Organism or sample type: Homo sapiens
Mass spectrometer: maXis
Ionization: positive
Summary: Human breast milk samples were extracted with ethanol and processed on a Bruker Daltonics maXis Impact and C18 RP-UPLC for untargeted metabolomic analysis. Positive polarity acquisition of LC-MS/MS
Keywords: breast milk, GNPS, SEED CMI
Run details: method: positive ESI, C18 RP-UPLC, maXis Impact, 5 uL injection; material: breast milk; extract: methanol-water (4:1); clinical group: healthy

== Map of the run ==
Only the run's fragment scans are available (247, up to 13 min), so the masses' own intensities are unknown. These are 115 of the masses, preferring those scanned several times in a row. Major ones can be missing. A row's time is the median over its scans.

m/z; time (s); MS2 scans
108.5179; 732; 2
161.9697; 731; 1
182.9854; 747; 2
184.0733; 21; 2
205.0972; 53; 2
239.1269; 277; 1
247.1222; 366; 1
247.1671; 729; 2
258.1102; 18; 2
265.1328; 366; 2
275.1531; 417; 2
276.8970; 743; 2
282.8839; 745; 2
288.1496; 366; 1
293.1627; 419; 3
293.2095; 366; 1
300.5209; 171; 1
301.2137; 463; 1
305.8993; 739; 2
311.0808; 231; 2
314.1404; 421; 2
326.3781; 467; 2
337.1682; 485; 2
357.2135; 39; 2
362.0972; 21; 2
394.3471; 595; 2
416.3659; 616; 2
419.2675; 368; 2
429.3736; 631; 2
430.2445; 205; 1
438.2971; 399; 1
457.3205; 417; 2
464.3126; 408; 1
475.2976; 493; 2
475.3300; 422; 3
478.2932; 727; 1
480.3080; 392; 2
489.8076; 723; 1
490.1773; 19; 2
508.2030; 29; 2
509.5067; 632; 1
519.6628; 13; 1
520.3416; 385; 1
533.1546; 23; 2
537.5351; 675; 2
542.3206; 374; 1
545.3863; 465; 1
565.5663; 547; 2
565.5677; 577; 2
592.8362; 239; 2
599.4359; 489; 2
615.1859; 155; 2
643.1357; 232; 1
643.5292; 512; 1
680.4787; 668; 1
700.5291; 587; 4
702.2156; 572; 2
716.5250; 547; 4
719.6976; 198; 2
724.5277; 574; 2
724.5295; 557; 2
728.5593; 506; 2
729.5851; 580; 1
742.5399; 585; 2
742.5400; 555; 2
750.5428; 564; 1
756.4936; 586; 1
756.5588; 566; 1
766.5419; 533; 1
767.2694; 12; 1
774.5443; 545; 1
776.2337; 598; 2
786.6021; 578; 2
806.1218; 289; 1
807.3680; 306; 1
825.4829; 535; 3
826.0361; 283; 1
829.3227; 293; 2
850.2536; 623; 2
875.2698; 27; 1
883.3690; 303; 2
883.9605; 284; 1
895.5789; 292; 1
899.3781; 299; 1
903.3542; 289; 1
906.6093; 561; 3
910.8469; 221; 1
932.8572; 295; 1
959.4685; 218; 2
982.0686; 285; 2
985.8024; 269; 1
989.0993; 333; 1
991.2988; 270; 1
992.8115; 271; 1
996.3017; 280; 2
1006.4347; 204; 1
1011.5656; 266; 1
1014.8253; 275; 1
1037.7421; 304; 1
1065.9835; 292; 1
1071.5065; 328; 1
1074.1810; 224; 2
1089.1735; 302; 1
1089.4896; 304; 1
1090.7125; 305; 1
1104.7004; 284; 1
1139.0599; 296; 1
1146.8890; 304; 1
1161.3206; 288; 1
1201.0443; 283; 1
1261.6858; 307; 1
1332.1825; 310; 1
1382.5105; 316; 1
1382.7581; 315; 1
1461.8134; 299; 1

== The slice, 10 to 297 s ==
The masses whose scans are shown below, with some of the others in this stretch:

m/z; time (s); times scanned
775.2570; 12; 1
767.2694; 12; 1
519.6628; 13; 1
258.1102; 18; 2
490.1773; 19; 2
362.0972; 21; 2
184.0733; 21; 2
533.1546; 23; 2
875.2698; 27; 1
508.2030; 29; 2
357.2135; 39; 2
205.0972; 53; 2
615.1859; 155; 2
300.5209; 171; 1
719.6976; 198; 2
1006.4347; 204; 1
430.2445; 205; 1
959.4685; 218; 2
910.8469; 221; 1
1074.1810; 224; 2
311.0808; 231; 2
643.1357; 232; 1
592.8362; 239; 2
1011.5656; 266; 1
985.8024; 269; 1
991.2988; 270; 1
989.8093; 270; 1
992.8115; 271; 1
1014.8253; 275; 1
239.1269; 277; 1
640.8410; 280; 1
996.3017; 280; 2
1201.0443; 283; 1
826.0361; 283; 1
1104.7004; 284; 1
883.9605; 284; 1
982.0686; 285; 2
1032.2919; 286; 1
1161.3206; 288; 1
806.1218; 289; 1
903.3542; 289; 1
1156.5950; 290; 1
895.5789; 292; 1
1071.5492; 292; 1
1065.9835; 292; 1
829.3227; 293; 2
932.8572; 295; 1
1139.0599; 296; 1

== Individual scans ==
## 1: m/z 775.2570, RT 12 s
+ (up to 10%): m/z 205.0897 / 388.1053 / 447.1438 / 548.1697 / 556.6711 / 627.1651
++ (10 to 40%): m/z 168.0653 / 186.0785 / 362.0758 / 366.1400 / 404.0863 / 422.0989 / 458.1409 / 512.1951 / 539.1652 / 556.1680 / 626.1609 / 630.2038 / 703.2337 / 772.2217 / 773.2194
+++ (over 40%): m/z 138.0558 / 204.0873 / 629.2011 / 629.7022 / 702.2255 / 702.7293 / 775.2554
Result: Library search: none. Formula: undetermined. Losses from the precursor: C6H10O4 to 629.2011. Small ions: 138.0558 C7H8NO2+.

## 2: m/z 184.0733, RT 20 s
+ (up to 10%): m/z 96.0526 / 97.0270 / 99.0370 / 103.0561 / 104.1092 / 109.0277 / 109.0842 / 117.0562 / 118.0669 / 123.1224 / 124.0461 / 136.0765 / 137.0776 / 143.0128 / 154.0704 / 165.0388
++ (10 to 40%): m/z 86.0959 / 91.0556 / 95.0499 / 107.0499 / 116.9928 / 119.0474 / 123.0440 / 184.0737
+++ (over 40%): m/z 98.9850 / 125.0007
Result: The ion is C5H15NO4P+. A better scan would help confirm this.
Fragment ions:
- 184.0737 precursor
- 125.0007 C2H6O4P+ loss of C3H9N
- 98.9850 H4O4P+ loss of C5H11N
- 86.0959 C5H12N+ loss of H3PO4

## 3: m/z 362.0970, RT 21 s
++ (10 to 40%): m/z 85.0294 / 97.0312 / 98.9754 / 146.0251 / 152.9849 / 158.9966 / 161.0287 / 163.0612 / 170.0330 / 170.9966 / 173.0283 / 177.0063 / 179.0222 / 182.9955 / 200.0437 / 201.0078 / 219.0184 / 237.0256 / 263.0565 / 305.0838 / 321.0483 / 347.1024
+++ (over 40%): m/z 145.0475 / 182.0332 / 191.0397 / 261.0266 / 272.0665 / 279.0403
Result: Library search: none. Tentative formulas, best first: C12H22NNaO8P+ 0.09. Losses from the precursor: C6H10O5 to 200.0437, C6H12O6 to 182.0332.

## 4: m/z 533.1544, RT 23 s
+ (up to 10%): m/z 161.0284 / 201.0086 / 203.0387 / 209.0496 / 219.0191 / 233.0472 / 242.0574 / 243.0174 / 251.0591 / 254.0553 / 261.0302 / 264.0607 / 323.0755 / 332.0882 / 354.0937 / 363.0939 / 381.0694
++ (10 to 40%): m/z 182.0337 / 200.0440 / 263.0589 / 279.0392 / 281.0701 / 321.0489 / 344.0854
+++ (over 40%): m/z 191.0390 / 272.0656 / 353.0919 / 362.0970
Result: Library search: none. Tentative formulas, best first: C19H35O13P2+ 0.12. Losses from the precursor: C6H12O6 to 353.0919.

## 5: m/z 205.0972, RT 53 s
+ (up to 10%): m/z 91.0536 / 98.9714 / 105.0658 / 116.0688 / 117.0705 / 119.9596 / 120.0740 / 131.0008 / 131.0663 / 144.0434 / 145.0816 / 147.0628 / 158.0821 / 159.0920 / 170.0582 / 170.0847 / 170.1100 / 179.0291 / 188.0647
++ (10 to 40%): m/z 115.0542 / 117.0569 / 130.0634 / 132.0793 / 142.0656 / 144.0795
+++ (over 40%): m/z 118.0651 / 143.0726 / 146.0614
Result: Likely formula C11H12N2O2 ([M+H]+, ion C11H13N2O2+). A better scan would help confirm this.
Fragment ions:
- 159.0920 C10H11N2+ loss of CH2O2
- 143.0726 C10H9N+•
- 142.0656 C10H8N+ loss of CH5NO2
- 118.0651 C8H8N+ loss of C3H5NO2
- 117.0705 C9H9+ loss of C2H4N2O2
- 117.0569 C8H7N+•
- 115.0542 C9H7+ loss of C2H6N2O2
- 91.0536 C7H7+ loss of C4H6N2O2

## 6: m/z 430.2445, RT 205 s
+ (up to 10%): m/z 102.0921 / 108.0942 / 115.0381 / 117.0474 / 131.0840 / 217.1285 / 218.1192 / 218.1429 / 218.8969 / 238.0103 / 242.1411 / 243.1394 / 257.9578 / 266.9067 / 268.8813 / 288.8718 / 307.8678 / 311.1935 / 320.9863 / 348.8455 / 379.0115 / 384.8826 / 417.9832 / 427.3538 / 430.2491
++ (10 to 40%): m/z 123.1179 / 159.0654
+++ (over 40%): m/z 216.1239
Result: Tentative composition C21H36NO8+. A better scan would help confirm this.
Fragment ions:
- 216.1239 C10H18NO4+
- 159.0654 C7H11O4+
- 115.0381 C5H7O3+
- 102.0921 C5H12NO+

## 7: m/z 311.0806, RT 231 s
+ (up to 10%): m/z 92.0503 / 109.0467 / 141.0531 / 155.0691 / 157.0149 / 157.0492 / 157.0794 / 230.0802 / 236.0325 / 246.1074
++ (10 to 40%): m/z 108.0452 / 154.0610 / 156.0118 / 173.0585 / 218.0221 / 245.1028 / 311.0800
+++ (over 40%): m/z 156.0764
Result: [M+H]+ of C12H14N4O4S, probably Sulfadimethoxine, COc1cc(NS(=O)(=O)c2ccc(N)cc2)nc(OC)n1. Likely class: Benzene and substituted derivatives.
Fragment ions:
- 311.0800 precursor
- 245.1028 C12H13N4O2+ loss of H2O2S
- 218.0221 C6H8N3O4S+ (*S(=O)(=O)Nc1cc(OC)nc(OC)n1)
- 173.0585 C9H7N3O+•
- 156.0764 C6H10N3O2+ (*Nc1cc(OC)nc(OC)n1)
- 156.0118 C6H6NO2S+ (*S(=O)(=O)c1ccc(N)cc1)
- 154.0610 C6H8N3O2+ (*Nc1cc(OC)nc(OC)n1)
- 108.0452 C6H6NO+
- 92.0503 C6H6N+ (*c1ccc(N)cc1)
Chance of each structure for C12H14N4O4S [M+H]+:
- Sulfadimethoxine, COc1cc(NS(=O)(=O)c2ccc(N)cc2)nc(OC)n1 0.79
- sulphamoprine, COc1cc(OC)nc(NS(=O)(=O)c2ccc(N)cc2)n1 0.09
- Sulfadoxine, COc1ncnc(NS(=O)(=O)c2ccc(N)cc2)c1OC 0.05
- something else 0.07

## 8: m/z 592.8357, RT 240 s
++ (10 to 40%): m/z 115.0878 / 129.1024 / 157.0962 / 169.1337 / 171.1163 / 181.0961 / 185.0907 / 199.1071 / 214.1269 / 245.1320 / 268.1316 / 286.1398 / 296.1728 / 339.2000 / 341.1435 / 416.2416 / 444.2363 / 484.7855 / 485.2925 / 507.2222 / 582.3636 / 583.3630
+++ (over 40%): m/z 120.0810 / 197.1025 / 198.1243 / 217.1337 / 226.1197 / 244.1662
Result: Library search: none. Formula: undetermined. Small ions: 171.1163 C13H15+, 169.1337 C9H17N2O+, 129.1024 C6H13N2O+, 120.0810 C8H10N+.

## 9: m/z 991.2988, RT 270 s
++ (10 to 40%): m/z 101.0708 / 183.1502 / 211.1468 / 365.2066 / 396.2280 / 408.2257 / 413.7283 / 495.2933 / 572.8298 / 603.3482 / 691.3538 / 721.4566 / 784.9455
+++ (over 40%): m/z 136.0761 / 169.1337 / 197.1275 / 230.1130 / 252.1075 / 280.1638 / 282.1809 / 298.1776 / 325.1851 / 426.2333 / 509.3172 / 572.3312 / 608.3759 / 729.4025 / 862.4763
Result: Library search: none. Formula: undetermined. Small ions: 169.1337 C9H17N2O+, 136.0761 C8H10NO+, 101.0708 C4H9N2O+.

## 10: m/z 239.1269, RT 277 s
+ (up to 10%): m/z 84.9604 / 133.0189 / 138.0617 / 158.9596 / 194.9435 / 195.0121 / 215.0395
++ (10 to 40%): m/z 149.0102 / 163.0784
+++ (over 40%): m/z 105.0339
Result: Likely formula C13H18O4 ([M+H]+, ion C13H19O4+). Likely class: Benzene and substituted derivatives. A better scan would help confirm this.
Fragment ions:
- 105.0339 C7H5O+ loss of C6H14O3
Chance of each structure for C13H18O4 [M+H]+:
- 1-(2-hydroxypropoxy)propan-2-yl benzoate, CC(O)COCC(C)OC(=O)c1ccccc1 0.10
- 3-(3-hydroxypropoxy)propyl benzoate, O=C(OCCCOCCCO)c1ccccc1 0.08
- 2-(2-hydroxypropoxy)propyl benzoate, CC(O)COC(C)COC(=O)c1ccccc1 0.06
- 1-(1-hydroxypropan-2-yloxy)propan-2-yl benzoate, CC(CO)OCC(C)OC(=O)c1ccccc1 0.04
- 2-(1-hydroxypropan-2-yloxy)propyl benzoate, CC(CO)OC(C)COC(=O)c1ccccc1 0.03
- something else 0.69

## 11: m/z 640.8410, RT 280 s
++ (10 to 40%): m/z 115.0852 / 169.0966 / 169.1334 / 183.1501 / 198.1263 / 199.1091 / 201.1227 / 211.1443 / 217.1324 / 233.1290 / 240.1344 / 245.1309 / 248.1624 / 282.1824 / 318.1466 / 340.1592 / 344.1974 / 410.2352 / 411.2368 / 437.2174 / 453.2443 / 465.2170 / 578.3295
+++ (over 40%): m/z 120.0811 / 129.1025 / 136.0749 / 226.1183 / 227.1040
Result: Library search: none. Formula: undetermined. Small ions: 129.1025 C6H13N2O+, 120.0811 C8H10N+.

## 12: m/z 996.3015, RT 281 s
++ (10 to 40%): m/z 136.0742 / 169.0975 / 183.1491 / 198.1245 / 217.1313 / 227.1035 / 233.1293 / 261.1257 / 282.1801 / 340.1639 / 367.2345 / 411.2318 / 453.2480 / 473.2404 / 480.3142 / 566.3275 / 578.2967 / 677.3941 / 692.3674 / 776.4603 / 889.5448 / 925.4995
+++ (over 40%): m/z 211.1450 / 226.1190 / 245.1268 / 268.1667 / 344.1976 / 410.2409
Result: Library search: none. Formula: undetermined.

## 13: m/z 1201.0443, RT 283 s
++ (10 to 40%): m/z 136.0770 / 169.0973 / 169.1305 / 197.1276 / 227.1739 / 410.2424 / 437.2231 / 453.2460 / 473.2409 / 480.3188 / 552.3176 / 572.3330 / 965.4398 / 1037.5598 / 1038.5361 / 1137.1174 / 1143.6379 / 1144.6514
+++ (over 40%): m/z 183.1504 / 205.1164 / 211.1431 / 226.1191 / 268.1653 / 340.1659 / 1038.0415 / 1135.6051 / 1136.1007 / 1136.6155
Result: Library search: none. Formula: undetermined. Small ions: 169.0973 C8H13N2O2+.

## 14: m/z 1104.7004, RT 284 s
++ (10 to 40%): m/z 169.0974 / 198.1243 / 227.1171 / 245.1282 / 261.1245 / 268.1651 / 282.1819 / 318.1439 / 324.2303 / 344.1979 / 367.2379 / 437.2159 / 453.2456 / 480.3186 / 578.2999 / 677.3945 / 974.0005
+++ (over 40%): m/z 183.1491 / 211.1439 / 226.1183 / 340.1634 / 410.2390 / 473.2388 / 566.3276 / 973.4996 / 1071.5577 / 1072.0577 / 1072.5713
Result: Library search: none. Formula: undetermined. Small ions: 169.0974 C8H13N2O2+.

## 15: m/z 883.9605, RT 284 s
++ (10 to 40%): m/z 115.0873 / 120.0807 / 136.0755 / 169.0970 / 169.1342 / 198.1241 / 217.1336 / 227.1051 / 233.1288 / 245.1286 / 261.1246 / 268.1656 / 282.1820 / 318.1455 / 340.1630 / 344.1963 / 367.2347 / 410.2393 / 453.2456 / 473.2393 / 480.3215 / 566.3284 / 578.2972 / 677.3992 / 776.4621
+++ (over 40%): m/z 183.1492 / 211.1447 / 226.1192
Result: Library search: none. Formula: undetermined. Small ions: 169.1342 C9H17N2O+, 120.0807 C8H10N+, 115.0873 C5H11N2O+.

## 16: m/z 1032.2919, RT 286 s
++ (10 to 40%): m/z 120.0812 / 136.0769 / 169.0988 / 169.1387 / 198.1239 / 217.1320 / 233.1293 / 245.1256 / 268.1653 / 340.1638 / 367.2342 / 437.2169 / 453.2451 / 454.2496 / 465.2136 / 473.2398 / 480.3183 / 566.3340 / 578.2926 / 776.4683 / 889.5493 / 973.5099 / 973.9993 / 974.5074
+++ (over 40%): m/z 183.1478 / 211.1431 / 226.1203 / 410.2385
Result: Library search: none. Formula: undetermined. Small ions: 120.0812 C8H10N+.

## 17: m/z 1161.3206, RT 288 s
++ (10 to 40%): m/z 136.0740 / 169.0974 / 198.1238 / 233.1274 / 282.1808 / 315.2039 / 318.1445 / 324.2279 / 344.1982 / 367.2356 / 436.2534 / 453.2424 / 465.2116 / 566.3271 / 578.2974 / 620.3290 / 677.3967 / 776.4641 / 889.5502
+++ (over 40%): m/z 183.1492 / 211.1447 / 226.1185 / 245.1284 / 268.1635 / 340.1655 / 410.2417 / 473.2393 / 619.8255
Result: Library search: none. Formula: undetermined. Small ions: 169.0974 C8H13N2O2+.

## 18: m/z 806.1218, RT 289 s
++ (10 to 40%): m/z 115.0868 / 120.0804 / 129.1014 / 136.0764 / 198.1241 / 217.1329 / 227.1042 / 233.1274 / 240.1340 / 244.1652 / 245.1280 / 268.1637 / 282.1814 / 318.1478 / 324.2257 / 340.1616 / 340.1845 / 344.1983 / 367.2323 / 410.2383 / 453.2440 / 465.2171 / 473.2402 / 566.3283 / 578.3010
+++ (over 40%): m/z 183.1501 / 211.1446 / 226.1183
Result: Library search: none. Formula: undetermined. Small ions: 136.0764 C8H10NO+, 120.0804 C8H10N+, 115.0868 C5H11N2O+.

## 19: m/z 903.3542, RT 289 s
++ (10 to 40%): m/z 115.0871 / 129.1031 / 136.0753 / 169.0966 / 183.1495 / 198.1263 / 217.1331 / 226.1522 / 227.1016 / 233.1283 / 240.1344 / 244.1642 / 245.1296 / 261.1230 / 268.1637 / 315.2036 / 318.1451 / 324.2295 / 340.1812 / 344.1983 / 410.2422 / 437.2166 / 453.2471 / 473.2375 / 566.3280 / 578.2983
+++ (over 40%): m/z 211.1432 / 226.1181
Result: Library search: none. Formula: undetermined. Small ions: 115.0871 C5H11N2O+.

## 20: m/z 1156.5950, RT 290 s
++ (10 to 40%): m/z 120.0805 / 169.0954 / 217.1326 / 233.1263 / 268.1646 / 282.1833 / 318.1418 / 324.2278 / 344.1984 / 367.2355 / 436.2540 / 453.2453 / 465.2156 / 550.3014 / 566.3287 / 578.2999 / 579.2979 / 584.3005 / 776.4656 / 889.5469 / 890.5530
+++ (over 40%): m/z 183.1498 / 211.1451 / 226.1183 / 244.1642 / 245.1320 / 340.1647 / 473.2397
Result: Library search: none. Formula: undetermined. Small ions: 120.0805 C8H10N+.

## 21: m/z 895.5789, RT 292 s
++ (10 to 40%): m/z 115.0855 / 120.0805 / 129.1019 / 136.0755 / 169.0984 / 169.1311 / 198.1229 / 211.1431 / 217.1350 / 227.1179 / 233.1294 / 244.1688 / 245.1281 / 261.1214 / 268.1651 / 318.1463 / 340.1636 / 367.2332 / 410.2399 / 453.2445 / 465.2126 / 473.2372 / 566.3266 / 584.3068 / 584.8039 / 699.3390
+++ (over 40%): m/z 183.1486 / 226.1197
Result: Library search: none. Formula: undetermined. Small ions: 120.0805 C8H10N+.

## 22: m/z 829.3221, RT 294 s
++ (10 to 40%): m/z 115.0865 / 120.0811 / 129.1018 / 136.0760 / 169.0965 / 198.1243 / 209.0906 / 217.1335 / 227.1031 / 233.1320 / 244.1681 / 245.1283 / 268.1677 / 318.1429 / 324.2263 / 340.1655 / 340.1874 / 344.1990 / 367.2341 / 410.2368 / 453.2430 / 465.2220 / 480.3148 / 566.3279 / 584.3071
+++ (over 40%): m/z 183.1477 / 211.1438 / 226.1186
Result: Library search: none. Formula: undetermined. Small ions: 136.0760 C8H10NO+, 120.0811 C8H10N+, 115.0865 C5H11N2O+.

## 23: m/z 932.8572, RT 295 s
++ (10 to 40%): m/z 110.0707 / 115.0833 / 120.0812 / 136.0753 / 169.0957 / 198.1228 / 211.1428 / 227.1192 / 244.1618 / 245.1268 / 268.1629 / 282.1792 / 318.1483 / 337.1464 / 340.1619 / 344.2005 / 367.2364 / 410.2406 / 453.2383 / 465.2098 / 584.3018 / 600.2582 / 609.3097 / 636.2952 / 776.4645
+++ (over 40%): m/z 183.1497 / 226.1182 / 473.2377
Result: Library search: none. Formula: undetermined. Small ions: 120.0812 C8H10N+, 110.0707 C5H8N3+.

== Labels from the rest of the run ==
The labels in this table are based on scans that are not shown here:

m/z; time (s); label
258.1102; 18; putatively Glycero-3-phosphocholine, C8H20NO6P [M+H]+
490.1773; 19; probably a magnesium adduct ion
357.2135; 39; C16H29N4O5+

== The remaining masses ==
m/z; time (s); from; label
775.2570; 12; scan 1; unknown
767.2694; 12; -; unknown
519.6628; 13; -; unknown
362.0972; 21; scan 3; unknown
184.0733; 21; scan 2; probably C5H15NO4P+
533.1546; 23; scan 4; unknown
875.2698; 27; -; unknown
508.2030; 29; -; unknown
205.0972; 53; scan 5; probably C11H12N2O2 [M+H]+
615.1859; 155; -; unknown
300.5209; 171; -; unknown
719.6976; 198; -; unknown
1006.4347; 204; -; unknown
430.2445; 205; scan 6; tentatively C21H36NO8+
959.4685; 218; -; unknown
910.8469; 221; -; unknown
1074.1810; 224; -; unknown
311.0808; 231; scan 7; likely Sulfadimethoxine, C12H14N4O4S [M+H]+, often an added standard
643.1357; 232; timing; probably [2M+Na]+ of the molecule that gives 311.0808 (likely Sulfadimethoxine), often an added standard
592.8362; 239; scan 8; unknown
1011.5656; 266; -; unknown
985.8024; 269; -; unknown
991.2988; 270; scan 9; unknown
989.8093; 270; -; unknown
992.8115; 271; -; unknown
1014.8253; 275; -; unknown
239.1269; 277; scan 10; probably C13H18O4 [M+H]+
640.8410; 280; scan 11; unknown
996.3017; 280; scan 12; unknown
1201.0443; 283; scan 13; unknown
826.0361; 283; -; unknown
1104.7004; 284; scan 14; unknown
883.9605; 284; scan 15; unknown
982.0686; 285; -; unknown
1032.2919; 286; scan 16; unknown
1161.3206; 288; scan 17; unknown
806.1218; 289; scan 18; unknown
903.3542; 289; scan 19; unknown
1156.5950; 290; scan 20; unknown
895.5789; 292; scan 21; unknown
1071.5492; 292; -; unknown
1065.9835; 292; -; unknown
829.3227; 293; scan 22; unknown
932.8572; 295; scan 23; unknown
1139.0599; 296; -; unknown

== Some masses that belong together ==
- At 231 s, 2 masses probably come from one molecule, likely Sulfadimethoxine (C12H14N4O4S), often an added standard: 311.0808 [M+H]+ and 643.1357 [2M+Na]+.